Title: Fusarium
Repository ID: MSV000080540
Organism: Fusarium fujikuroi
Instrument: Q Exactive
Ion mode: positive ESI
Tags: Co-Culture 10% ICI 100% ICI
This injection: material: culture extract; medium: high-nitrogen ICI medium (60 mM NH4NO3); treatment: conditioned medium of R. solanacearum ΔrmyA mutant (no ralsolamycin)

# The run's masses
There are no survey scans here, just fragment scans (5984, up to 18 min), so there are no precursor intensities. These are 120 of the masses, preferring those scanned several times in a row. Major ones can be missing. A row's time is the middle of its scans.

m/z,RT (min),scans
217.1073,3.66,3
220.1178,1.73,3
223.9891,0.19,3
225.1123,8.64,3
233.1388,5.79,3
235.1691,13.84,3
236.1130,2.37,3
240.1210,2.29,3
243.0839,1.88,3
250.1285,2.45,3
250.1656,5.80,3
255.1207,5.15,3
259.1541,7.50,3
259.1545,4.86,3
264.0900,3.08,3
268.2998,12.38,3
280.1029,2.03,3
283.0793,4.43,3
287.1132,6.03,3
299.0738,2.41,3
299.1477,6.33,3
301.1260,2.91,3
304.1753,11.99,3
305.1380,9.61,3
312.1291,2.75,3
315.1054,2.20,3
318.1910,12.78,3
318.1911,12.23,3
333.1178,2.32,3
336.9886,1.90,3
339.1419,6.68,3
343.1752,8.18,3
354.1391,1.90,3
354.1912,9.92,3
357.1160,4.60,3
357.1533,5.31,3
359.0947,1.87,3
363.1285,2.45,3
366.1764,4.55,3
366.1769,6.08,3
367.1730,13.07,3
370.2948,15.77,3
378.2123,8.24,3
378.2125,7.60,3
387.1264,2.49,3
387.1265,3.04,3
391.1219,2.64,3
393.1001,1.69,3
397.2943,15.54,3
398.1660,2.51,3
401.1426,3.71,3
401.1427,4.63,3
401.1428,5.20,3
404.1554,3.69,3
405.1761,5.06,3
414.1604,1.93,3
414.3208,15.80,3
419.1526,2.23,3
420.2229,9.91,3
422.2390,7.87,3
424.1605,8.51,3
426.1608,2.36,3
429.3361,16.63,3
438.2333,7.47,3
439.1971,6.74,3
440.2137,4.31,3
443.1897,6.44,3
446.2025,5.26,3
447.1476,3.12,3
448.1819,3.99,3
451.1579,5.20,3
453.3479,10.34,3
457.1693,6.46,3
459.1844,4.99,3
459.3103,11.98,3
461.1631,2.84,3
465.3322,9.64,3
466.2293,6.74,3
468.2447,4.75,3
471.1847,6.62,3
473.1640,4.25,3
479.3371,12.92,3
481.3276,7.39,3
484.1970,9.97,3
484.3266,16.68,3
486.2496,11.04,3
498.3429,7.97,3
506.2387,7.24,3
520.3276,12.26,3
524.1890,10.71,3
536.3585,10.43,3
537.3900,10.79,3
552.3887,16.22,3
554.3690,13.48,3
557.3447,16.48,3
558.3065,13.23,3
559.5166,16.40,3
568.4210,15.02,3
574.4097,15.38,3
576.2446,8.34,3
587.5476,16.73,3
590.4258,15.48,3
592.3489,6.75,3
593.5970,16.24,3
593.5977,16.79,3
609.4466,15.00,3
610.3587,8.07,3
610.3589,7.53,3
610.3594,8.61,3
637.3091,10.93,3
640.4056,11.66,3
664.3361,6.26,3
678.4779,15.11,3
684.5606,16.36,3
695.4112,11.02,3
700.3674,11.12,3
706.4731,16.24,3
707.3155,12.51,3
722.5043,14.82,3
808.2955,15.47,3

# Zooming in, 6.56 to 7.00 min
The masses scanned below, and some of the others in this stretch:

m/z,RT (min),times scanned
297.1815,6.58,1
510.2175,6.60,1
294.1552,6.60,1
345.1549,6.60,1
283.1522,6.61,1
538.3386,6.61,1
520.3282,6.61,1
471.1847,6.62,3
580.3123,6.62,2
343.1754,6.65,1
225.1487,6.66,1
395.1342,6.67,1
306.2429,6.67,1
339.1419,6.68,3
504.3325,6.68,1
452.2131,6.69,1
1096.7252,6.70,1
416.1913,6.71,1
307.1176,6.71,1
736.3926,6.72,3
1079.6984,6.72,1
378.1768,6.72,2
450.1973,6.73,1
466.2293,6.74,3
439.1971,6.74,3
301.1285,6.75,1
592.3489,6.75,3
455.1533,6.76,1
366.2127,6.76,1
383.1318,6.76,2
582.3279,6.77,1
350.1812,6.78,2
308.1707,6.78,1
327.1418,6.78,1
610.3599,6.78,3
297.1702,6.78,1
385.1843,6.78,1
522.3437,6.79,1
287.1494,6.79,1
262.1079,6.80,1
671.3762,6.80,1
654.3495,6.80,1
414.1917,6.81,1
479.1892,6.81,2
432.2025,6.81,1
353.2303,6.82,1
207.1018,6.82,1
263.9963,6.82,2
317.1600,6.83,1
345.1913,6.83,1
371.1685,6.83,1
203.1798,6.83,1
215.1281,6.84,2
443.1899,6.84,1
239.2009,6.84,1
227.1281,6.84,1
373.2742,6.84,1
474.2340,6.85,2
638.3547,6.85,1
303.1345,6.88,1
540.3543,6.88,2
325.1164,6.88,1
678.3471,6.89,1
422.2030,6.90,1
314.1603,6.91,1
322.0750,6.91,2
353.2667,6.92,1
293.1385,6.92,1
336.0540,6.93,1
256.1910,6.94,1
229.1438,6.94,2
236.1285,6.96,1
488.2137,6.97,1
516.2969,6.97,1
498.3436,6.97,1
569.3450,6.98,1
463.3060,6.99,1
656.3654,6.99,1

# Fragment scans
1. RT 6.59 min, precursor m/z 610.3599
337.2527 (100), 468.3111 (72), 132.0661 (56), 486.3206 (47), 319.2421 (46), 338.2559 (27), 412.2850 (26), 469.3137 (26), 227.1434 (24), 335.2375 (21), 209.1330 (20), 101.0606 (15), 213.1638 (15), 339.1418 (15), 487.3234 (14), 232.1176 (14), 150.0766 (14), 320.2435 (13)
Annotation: Low-mass fragments fit 132.0661 C5H10NO3+, 101.0606 C5H9O2+.

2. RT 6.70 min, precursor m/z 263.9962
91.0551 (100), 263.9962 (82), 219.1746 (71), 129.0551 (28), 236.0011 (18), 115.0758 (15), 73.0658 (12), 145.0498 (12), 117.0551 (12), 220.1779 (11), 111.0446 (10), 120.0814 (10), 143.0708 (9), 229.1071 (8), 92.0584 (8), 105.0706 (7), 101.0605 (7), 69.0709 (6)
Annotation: No confident match or formula.

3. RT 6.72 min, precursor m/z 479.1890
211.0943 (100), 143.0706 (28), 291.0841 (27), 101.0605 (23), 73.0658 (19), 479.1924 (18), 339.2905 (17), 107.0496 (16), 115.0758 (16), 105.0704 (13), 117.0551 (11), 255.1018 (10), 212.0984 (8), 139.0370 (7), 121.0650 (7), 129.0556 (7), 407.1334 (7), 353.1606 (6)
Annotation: Formula candidates: C22H32NaO10+ 0.15. Low-mass fragments fit 129.0556 C6H9O3+, 117.0551 C5H9O3+, 105.0704 C8H9+, 101.0605 C5H9O2+, 73.0658 C4H9O+.

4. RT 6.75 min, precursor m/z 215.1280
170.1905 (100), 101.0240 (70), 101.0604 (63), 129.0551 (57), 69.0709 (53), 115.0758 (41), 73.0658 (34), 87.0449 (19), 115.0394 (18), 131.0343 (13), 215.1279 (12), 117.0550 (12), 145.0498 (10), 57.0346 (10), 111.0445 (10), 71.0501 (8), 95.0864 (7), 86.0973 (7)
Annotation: Best ion formula, uncertain: C11H19O4+. This spectrum alone may not be enough to confirm it. Estimated probability 0.84.
Assigned peaks:
  57.0346 C3H5O+
  69.0709 C5H9+
  71.0501 C4H7O+
  73.0658 C4H9O+
  87.0449 C4H7O2+
  95.0864 C7H11+
  101.0240 C4H5O3+
  101.0604 C5H9O2+
  111.0445 C6H7O2+
  115.0394 C5H7O3+
  115.0758 C6H11O2+
  117.0550 C5H9O3+
  129.0551 C6H9O3+
  131.0343 C5H7O4+
  145.0498 C6H9O4+
  215.1279 precursor
Structure candidates for C11H18O4 [M+H]+, most likely first:
  3,3-dimethyl-1,5-dioxacycloundecane-6,11-dione, CC1(C)COC(=O)CCCCC(=O)OC1: 13%
  1,7-dioxacyclotridecane-8,13-dione, O=C1CCCCC(=O)OCCCCCO1: 11%
  not listed: 76%

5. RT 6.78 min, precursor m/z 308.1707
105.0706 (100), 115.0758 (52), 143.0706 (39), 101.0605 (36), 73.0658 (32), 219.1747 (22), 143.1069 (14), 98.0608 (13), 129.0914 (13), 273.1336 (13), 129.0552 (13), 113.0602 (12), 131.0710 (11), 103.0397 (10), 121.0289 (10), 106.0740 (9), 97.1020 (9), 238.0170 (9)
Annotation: Formula candidates: C13H26NO7+ 0.60. Under C13H26NO7+: fragments: 273.1336 C13H21O6+, 143.1069 C8H15O2+, 131.0710 C6H11O3+, 129.0914 C7H13O2+, 129.0552 C6H9O3+, 121.0289 C7H5O2+, 115.0758 C6H11O2+, 113.0602 C6H9O2+, 105.0706 C8H9+, 103.0397 C4H7O3+, 101.0605 C5H9O2+, 97.1020 C7H13+, 73.0658 C4H9O+. Precursor loses H2O + NH3 to 273.1336.

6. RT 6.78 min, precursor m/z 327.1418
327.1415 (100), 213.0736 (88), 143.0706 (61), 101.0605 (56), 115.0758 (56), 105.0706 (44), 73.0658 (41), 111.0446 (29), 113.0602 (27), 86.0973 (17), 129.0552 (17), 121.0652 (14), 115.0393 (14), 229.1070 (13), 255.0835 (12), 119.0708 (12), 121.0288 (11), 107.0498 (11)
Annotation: Low-mass fragments fit 119.0708 C5H11O3+, 115.0393 C5H7O3+, 107.0498 C7H7O+, 105.0706 C8H9+, 101.0605 C5H9O2+, 86.0973 C5H12N+, 73.0658 C4H9O+.

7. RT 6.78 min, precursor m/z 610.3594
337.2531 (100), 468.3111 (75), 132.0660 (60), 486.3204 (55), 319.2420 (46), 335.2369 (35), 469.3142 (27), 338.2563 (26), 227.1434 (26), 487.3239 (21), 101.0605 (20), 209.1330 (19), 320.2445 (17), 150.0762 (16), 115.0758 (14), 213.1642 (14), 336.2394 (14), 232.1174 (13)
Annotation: Low-mass fragments fit 132.0660 C5H10NO3+, 101.0605 C5H9O2+.

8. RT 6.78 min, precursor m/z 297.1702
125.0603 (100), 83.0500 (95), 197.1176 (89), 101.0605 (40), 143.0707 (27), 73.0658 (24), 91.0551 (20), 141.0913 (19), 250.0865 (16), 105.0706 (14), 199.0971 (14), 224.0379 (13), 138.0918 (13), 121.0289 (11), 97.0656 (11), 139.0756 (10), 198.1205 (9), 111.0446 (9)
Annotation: Formula candidates: C16H25O5+ 0.63. The first would be C16H24O5 as [M+H]+. Under C16H25O5+: fragment formulas: 199.0971 C10H15O4+, 197.1176 C11H17O3+, 141.0913 C8H13O2+, 139.0756 C8H11O2+, 125.0603 C7H9O2+, 121.0289 C7H5O2+, 111.0446 C6H7O2+, 105.0706 C8H9+, 101.0605 C5H9O2+, 97.0656 C6H9O+, 91.0551 C7H7+, 83.0500 C5H7O+, 73.0658 C4H9O+.

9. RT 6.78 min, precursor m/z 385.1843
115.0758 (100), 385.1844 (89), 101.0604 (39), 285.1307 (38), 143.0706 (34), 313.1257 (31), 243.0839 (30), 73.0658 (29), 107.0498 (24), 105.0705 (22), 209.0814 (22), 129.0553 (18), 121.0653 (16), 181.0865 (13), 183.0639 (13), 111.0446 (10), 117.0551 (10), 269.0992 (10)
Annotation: Formula candidates: C17H30NaO8+ 0.08. Low-mass fragments fit 117.0551 C5H9O3+, 105.0705 C8H9+, 101.0604 C5H9O2+, 73.0658 C4H9O+.

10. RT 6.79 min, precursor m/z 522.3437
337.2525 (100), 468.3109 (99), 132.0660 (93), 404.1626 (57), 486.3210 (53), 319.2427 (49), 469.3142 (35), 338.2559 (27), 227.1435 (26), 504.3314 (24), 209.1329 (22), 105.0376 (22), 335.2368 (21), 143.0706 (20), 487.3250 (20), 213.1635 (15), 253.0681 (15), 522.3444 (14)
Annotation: Best ion formula, uncertain: C29H48NO7+. This ion alone may not settle the call. Estimated probability 0.67.
Assigned peaks:
  132.0660 C5H10NO3+
  209.1329 C16H17+
  213.1635 C16H21+
  227.1435 C16H19O+
  468.3109 C29H42NO4+
  486.3210 C29H44NO5+
  504.3314 C29H46NO6+
  522.3444 precursor

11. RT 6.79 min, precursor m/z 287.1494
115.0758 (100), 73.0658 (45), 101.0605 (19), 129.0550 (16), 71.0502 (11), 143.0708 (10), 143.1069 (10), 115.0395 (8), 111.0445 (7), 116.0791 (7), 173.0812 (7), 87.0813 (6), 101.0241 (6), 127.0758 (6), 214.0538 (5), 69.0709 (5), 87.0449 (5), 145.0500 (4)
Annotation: Formula candidates: C14H23O6+ 0.65. The first would be C14H22O6 as [M+H]+. Under C14H23O6+: assigned product ions: 173.0812 C8H13O4+, 145.0500 C6H9O4+, 143.1069 C8H15O2+, 129.0550 C6H9O3+, 127.0758 C7H11O2+, 115.0758 C6H11O2+, 115.0395 C5H7O3+, 111.0445 C6H7O2+, 101.0605 C5H9O2+, 101.0241 C4H5O3+, 87.0813 C5H11O+, 87.0449 C4H7O2+, 73.0658 C4H9O+, 71.0502 C4H7O+, 69.0709 C5H9+.

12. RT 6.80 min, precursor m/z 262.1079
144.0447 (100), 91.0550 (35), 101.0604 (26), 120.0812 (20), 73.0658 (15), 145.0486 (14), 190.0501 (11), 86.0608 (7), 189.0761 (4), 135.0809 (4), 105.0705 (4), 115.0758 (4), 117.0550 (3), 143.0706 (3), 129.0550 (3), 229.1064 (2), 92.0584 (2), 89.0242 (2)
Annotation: Best ion formula, uncertain: C14H16NO4+. A better scan would help confirm this. Estimated probability 0.73.
Assigned peaks:
  73.0658 C4H9O+
  86.0608 C4H8NO+
  91.0550 C7H7+
  101.0604 C5H9O2+
  120.0812 C8H10N+
  144.0447 C9H6NO+
  190.0501 C10H8NO3+

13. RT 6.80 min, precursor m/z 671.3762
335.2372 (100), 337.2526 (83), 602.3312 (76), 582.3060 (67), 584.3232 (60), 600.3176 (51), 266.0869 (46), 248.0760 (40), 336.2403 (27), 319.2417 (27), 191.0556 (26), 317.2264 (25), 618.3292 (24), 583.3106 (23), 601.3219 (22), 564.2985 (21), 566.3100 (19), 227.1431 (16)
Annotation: Unassigned.

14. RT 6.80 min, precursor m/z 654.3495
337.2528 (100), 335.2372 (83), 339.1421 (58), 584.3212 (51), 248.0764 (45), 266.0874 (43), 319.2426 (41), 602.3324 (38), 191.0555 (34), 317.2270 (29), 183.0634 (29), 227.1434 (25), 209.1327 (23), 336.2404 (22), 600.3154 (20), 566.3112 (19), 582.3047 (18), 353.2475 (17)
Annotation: Unassigned.

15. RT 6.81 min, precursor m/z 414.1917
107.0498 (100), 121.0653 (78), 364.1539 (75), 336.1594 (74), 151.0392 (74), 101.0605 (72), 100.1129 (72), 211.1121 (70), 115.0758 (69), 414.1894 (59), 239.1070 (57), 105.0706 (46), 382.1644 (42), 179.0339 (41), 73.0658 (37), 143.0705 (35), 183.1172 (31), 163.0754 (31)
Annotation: Formula candidates: C23H28NO6+ 0.89. The first would be C23H27NO6 as [M+H]+. Under C23H28NO6+: assigned ions: 382.1644 C22H24NO5+, 364.1539 C22H22NO4+, 336.1594 C21H22NO3+, 239.1070 C16H15O2+, 211.1121 C15H15O+, 183.1172 C14H15+, 179.0339 C9H7O4+, 163.0754 C10H11O2+, 151.0392 C8H7O3+, 121.0653 C8H9O+, 115.0758 C6H11O2+, 107.0498 C7H7O+, 105.0706 C8H9+, 101.0605 C5H9O2+, 100.1129 C6H14N+, 73.0658 C4H9O+. Precursor loses C8H13NO5 to 211.1121.

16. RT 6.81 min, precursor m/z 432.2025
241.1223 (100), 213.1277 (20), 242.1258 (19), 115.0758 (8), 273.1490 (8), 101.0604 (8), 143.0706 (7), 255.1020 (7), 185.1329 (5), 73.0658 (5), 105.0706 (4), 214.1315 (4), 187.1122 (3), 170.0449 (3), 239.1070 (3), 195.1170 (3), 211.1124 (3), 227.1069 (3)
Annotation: Best ion formula, uncertain: C23H30NO7+. This ion alone may not settle the call. Estimated probability 0.70.
Assigned peaks:
  73.0658 C4H9O+
  101.0604 C5H9O2+
  115.0758 C6H11O2+
  185.1329 C14H17+
  213.1277 C15H17O+
  241.1223 C16H17O2+
  255.1020 C16H15O3+
  273.1490 C17H21O3+

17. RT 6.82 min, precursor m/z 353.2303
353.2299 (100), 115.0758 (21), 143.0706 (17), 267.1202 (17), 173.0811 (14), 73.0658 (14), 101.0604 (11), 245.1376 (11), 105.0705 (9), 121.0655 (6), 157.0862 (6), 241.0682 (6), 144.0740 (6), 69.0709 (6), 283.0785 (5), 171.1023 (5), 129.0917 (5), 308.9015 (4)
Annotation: Low-mass fragments fit 105.0705 C8H9+, 101.0604 C5H9O2+, 73.0658 C4H9O+, 69.0709 C5H9+.

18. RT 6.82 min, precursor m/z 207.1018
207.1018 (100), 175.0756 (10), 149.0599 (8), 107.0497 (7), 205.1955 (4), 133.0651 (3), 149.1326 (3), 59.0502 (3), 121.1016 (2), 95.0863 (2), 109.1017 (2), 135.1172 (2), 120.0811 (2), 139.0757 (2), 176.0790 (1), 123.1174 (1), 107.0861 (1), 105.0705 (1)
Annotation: Formula candidates: C12H15O3+ 0.61. Under C12H15O3+: assigned ions: 175.0756 C11H11O2+, 149.0599 C9H9O2+, 139.0757 C8H11O2+, 135.1172 C10H15+, 133.0651 C9H9O+, 123.1174 C9H15+, 121.1016 C9H13+, 109.1017 C8H13+, 107.0861 C8H11+, 107.0497 C7H7O+, 105.0705 C8H9+, 95.0863 C7H11+, 59.0502 C3H7O+. Precursor loses CH4O to 175.0756, C3H2O3 to 121.1016.

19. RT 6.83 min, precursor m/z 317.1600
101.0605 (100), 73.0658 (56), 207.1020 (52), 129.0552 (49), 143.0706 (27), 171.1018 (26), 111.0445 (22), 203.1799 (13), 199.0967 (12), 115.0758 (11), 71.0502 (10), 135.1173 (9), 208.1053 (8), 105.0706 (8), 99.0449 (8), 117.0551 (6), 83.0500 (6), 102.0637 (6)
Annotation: Formula candidates: C15H25O7+ 0.70; C16H21N4O3+ 0.27. The first would be C15H24O7 as [M+H]+. Under C15H25O7+: peaks explained: 207.1020 C12H15O3+, 199.0967 C10H15O4+, 171.1018 C9H15O3+, 135.1173 C10H15+, 129.0552 C6H9O3+, 117.0551 C5H9O3+, 115.0758 C6H11O2+, 111.0445 C6H7O2+, 105.0706 C8H9+, 101.0605 C5H9O2+, 99.0449 C5H7O2+, 83.0500 C5H7O+, 73.0658 C4H9O+, 71.0502 C4H7O+. Precursor loses C6H10O4 to 171.1018.

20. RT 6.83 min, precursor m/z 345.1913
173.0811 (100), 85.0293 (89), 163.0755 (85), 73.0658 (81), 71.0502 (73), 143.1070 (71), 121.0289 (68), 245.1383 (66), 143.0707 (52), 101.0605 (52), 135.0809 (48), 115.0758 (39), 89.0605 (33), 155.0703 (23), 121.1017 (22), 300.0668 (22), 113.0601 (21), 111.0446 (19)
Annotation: Formula candidates: C17H29O7+ 0.71. Under C17H29O7+: fragment formulas: 245.1383 C12H21O5+, 173.0811 C8H13O4+, 163.0755 C10H11O2+, 155.0703 C8H11O3+, 143.1070 C8H15O2+, 135.0809 C9H11O+, 121.1017 C9H13+, 121.0289 C7H5O2+, 115.0758 C6H11O2+, 113.0601 C6H9O2+, 111.0446 C6H7O2+, 101.0605 C5H9O2+, 89.0605 C4H9O2+, 85.0293 C4H5O2+, 73.0658 C4H9O+, 71.0502 C4H7O+.

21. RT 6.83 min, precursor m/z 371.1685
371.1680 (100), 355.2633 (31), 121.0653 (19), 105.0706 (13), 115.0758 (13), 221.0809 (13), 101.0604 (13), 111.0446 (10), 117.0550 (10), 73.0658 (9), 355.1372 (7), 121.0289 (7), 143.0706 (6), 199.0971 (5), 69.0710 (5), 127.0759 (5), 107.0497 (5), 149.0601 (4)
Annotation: Low-mass fragments fit 117.0550 C5H9O3+, 105.0706 C8H9+, 101.0604 C5H9O2+, 73.0658 C4H9O+, 69.0710 C5H9+.

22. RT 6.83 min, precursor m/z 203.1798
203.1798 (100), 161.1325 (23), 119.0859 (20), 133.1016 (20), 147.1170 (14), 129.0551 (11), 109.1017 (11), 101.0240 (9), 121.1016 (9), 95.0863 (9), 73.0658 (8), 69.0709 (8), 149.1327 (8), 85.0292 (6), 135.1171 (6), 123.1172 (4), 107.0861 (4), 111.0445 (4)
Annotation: Ion formula C15H23+; adduct and structure open. Estimated probability 0.99.
Assigned peaks:
  69.0709 C5H9+
  95.0863 C7H11+
  107.0861 C8H11+
  109.1017 C8H13+
  119.0859 C9H11+
  121.1016 C9H13+
  123.1172 C9H15+
  133.1016 C10H13+
  135.1171 C10H15+
  147.1170 C11H15+
  149.1327 C11H17+
  161.1325 C12H17+
  203.1798 precursor

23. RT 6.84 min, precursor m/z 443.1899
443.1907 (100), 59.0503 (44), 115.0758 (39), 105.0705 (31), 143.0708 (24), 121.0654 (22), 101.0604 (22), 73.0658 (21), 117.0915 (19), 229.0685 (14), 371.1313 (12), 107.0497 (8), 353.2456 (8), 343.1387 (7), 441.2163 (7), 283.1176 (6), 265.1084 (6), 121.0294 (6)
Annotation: Best ion formula, uncertain: C17H27N6O8+. This spectrum alone may not be enough to confirm it. Estimated probability 0.59.
Assigned peaks:
  59.0503 C3H7O+
  73.0658 C4H9O+
  101.0604 C5H9O2+
  105.0705 C8H9+
  107.0497 C7H7O+
  115.0758 C6H11O2+
  117.0915 C6H13O2+
  121.0294 C7H5O2+
  121.0654 C8H9O+
  371.1313 C13H19N6O7+
  443.1907 precursor

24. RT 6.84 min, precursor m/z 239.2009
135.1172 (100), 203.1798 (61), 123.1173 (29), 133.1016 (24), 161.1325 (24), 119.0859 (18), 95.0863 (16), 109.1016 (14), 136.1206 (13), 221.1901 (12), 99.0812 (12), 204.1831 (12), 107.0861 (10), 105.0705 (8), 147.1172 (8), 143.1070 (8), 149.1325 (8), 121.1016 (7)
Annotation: C15H27O2+; most likely C15H26O2 as [M+H]+. No structure assigned. Estimated probability 0.75.
Assigned peaks:
  95.0863 C7H11+
  99.0812 C6H11O+
  105.0705 C8H9+
  107.0861 C8H11+
  109.1016 C8H13+
  119.0859 C9H11+
  121.1016 C9H13+
  123.1173 C9H15+
  135.1172 C10H15+
  143.1070 C8H15O2+
  149.1325 C11H17+
  161.1325 C12H17+
  203.1798 C15H23+
  221.1901 C15H25O+
Structure candidates for C15H26O2 [M+H]+, most likely first:
  Bisabolol oxide A, CC1=CCC(C2(C)CCC(O)C(C)(C)O2)CC1: 22%
  Bisabolol oxide B, CC1=CCC(C2(C)CCC(C(C)(C)O)O2)CC1: 7%
  Armillariol A, CC1=CCC(C(C)=CCC(O)C(C)(C)O)CC1: 5%
  not listed: 66%

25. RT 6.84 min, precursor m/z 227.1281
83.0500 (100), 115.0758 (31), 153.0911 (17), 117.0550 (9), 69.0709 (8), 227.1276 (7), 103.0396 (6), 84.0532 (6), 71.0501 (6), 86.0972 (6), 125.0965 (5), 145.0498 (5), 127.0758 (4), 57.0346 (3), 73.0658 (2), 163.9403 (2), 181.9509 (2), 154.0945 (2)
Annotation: Best ion formula, uncertain: C12H19O4+. Estimated probability 0.52.
Assigned peaks:
  69.0709 C5H9+
  71.0501 C4H7O+
  83.0500 C5H7O+
  103.0396 C4H7O3+
  115.0758 C6H11O2+
  117.0550 C5H9O3+
  125.0965 C8H13O+
  127.0758 C7H11O2+
  145.0498 C6H9O4+
  153.0911 C9H13O2+
  227.1276 precursor

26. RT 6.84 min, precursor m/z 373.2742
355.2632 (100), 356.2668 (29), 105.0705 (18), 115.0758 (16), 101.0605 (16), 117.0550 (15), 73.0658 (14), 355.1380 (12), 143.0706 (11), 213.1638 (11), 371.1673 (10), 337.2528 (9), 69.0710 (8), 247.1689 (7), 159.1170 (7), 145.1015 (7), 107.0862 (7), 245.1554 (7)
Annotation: Ion formula C24H37O3+; adduct and structure open. Estimated probability 1.00.
Assigned peaks:
  69.0710 C5H9+
  73.0658 C4H9O+
  101.0605 C5H9O2+
  105.0705 C8H9+
  107.0862 C8H11+
  115.0758 C6H11O2+
  117.0550 C5H9O3+
  145.1015 C11H13+
  159.1170 C12H15+
  213.1638 C16H21+
  245.1554 C16H21O2+
  247.1689 C16H23O2+
  337.2528 C24H33O+
  355.2632 C24H35O2+

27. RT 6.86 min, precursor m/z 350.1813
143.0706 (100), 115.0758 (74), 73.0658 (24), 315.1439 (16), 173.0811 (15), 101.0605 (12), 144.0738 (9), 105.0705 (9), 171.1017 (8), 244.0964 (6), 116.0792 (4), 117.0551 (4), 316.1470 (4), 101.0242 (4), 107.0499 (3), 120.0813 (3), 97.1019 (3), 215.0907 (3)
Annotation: C15H28NO8+; most likely C15H24O8 as [M+NH4]+. No structure assigned. Estimated probability 0.86.
Assigned peaks:
  73.0658 C4H9O+
  101.0605 C5H9O2+
  105.0705 C8H9+
  115.0758 C6H11O2+
  171.1017 C9H15O3+
  173.0811 C8H13O4+
  315.1439 C15H23O7+

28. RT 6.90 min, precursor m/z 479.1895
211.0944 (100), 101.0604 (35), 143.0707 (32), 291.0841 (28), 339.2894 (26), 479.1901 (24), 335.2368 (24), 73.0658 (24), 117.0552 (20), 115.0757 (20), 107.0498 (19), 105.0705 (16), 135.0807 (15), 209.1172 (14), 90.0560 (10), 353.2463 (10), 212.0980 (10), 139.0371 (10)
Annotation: Low-mass fragments fit 117.0552 C5H9O3+, 107.0498 C7H7O+, 105.0705 C8H9+, 101.0604 C5H9O2+, 90.0560 C3H8NO2+, 73.0658 C4H9O+.

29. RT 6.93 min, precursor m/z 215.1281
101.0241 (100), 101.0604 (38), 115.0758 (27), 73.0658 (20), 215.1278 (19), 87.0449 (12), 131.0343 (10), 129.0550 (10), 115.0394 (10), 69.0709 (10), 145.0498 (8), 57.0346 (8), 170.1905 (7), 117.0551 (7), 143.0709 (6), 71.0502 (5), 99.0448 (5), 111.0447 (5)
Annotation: Best ion formula, uncertain: C11H19O4+. This spectrum alone may not be enough to confirm it. Estimated probability 0.71.
Assigned peaks:
  57.0346 C3H5O+
  69.0709 C5H9+
  71.0502 C4H7O+
  73.0658 C4H9O+
  87.0449 C4H7O2+
  99.0448 C5H7O2+
  101.0241 C4H5O3+
  101.0604 C5H9O2+
  111.0447 C6H7O2+
  115.0394 C5H7O3+
  115.0758 C6H11O2+
  117.0551 C5H9O3+
  129.0550 C6H9O3+
  131.0343 C5H7O4+
  145.0498 C6H9O4+
  215.1278 precursor

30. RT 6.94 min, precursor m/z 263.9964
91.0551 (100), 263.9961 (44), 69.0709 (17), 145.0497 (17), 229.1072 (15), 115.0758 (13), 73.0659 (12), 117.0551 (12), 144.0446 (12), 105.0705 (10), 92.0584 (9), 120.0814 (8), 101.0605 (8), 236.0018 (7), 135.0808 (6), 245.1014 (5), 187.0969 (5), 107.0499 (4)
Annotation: Unassigned.

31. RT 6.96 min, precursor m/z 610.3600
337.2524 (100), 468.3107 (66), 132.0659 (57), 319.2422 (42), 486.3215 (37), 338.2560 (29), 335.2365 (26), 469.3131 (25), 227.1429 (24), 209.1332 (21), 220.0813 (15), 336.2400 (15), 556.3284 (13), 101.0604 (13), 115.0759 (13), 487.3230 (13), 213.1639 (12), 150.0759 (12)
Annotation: Formula candidates: C32H52NO10+ 0.33. Precursor loses 3 H2O to 556.3284. Low-mass fragments fit 132.0659 C5H10NO3+, 101.0604 C5H9O2+.

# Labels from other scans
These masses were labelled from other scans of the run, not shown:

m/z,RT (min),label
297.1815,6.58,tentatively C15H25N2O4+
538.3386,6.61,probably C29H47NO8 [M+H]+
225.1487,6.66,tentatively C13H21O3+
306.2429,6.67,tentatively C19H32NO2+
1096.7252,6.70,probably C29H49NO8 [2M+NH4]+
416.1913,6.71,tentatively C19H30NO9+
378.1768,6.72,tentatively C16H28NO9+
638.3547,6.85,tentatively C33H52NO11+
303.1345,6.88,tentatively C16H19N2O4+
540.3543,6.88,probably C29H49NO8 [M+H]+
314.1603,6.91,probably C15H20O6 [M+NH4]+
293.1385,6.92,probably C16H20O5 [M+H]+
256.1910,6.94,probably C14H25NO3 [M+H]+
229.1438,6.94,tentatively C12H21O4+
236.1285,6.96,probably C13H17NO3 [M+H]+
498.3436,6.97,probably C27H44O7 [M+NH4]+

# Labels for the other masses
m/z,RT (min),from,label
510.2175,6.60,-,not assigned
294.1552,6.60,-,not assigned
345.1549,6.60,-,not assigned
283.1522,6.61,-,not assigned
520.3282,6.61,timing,probably [M+H-H2O]+ of the molecule that gives 538.3386 (C29H47NO8)
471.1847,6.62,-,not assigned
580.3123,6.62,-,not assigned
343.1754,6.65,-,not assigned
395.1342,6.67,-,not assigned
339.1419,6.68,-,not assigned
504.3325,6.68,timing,probably [M+H-2H2O]+ of the molecule that gives 1096.7252 (C29H49NO8)
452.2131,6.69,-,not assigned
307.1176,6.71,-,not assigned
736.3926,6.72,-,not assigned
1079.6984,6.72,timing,probably [2M+H]+ of the molecule that gives 1096.7252 (C29H49NO8)
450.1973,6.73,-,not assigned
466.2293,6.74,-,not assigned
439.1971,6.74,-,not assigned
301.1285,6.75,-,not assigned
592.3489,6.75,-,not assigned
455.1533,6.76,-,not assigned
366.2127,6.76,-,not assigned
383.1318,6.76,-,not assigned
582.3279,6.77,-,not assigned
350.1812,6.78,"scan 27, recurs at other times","probably C15H24O8 [M+NH4]+ (perhaps background, or a peak's tail)"
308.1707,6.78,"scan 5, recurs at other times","not assigned (perhaps background, or a peak's tail)"
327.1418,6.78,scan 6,not assigned
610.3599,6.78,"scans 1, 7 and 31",not assigned
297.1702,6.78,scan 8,not assigned
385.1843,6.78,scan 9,not assigned
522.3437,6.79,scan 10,tentatively C29H48NO7+
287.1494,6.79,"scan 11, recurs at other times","not assigned (perhaps background, or a peak's tail)"
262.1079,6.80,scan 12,tentatively C14H16NO4+
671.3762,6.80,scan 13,not assigned
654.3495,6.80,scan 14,not assigned
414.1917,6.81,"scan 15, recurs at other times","not assigned (perhaps background, or a peak's tail)"
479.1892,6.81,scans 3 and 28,not assigned
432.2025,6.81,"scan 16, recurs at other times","tentatively C23H30NO7+ (perhaps background, or a peak's tail)"
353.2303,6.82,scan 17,not assigned
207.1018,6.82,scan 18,not assigned
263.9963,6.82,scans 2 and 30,not assigned
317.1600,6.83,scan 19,not assigned
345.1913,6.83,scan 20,not assigned
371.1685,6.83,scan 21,not assigned
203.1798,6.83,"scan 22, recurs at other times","C15H23+ (perhaps background, or a peak's tail)"
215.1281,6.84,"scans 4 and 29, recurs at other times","tentatively C11H19O4+ (perhaps background, or a peak's tail)"
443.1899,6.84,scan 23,tentatively C17H27N6O8+
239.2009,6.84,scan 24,probably C15H26O2 [M+H]+
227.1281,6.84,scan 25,tentatively C12H19O4+
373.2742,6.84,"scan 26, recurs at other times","C24H37O3+ (perhaps background, or a peak's tail)"
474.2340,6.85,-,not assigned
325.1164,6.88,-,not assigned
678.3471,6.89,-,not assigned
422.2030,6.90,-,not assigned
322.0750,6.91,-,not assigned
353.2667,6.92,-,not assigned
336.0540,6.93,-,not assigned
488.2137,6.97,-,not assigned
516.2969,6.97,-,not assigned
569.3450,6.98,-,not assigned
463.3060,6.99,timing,probably [M+H-H2O]+ of the molecule that gives 498.3436 (C27H44O7)
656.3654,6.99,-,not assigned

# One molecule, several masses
- At 6.61 min, 2 masses probably come from one molecule, C29H47NO8: 538.3386 [M+H]+ and 520.3282 [M+H-H2O]+.
- At 6.70 min, 3 masses probably come from one molecule, C29H49NO8: 1096.7252 [2M+NH4]+, 504.3325 [M+H-2H2O]+ and 1079.6984 [2M+H]+.
- At 6.97 min, 2 masses probably come from one molecule, C27H44O7: 498.3436 [M+NH4]+ and 463.3060 [M+H-H2O]+.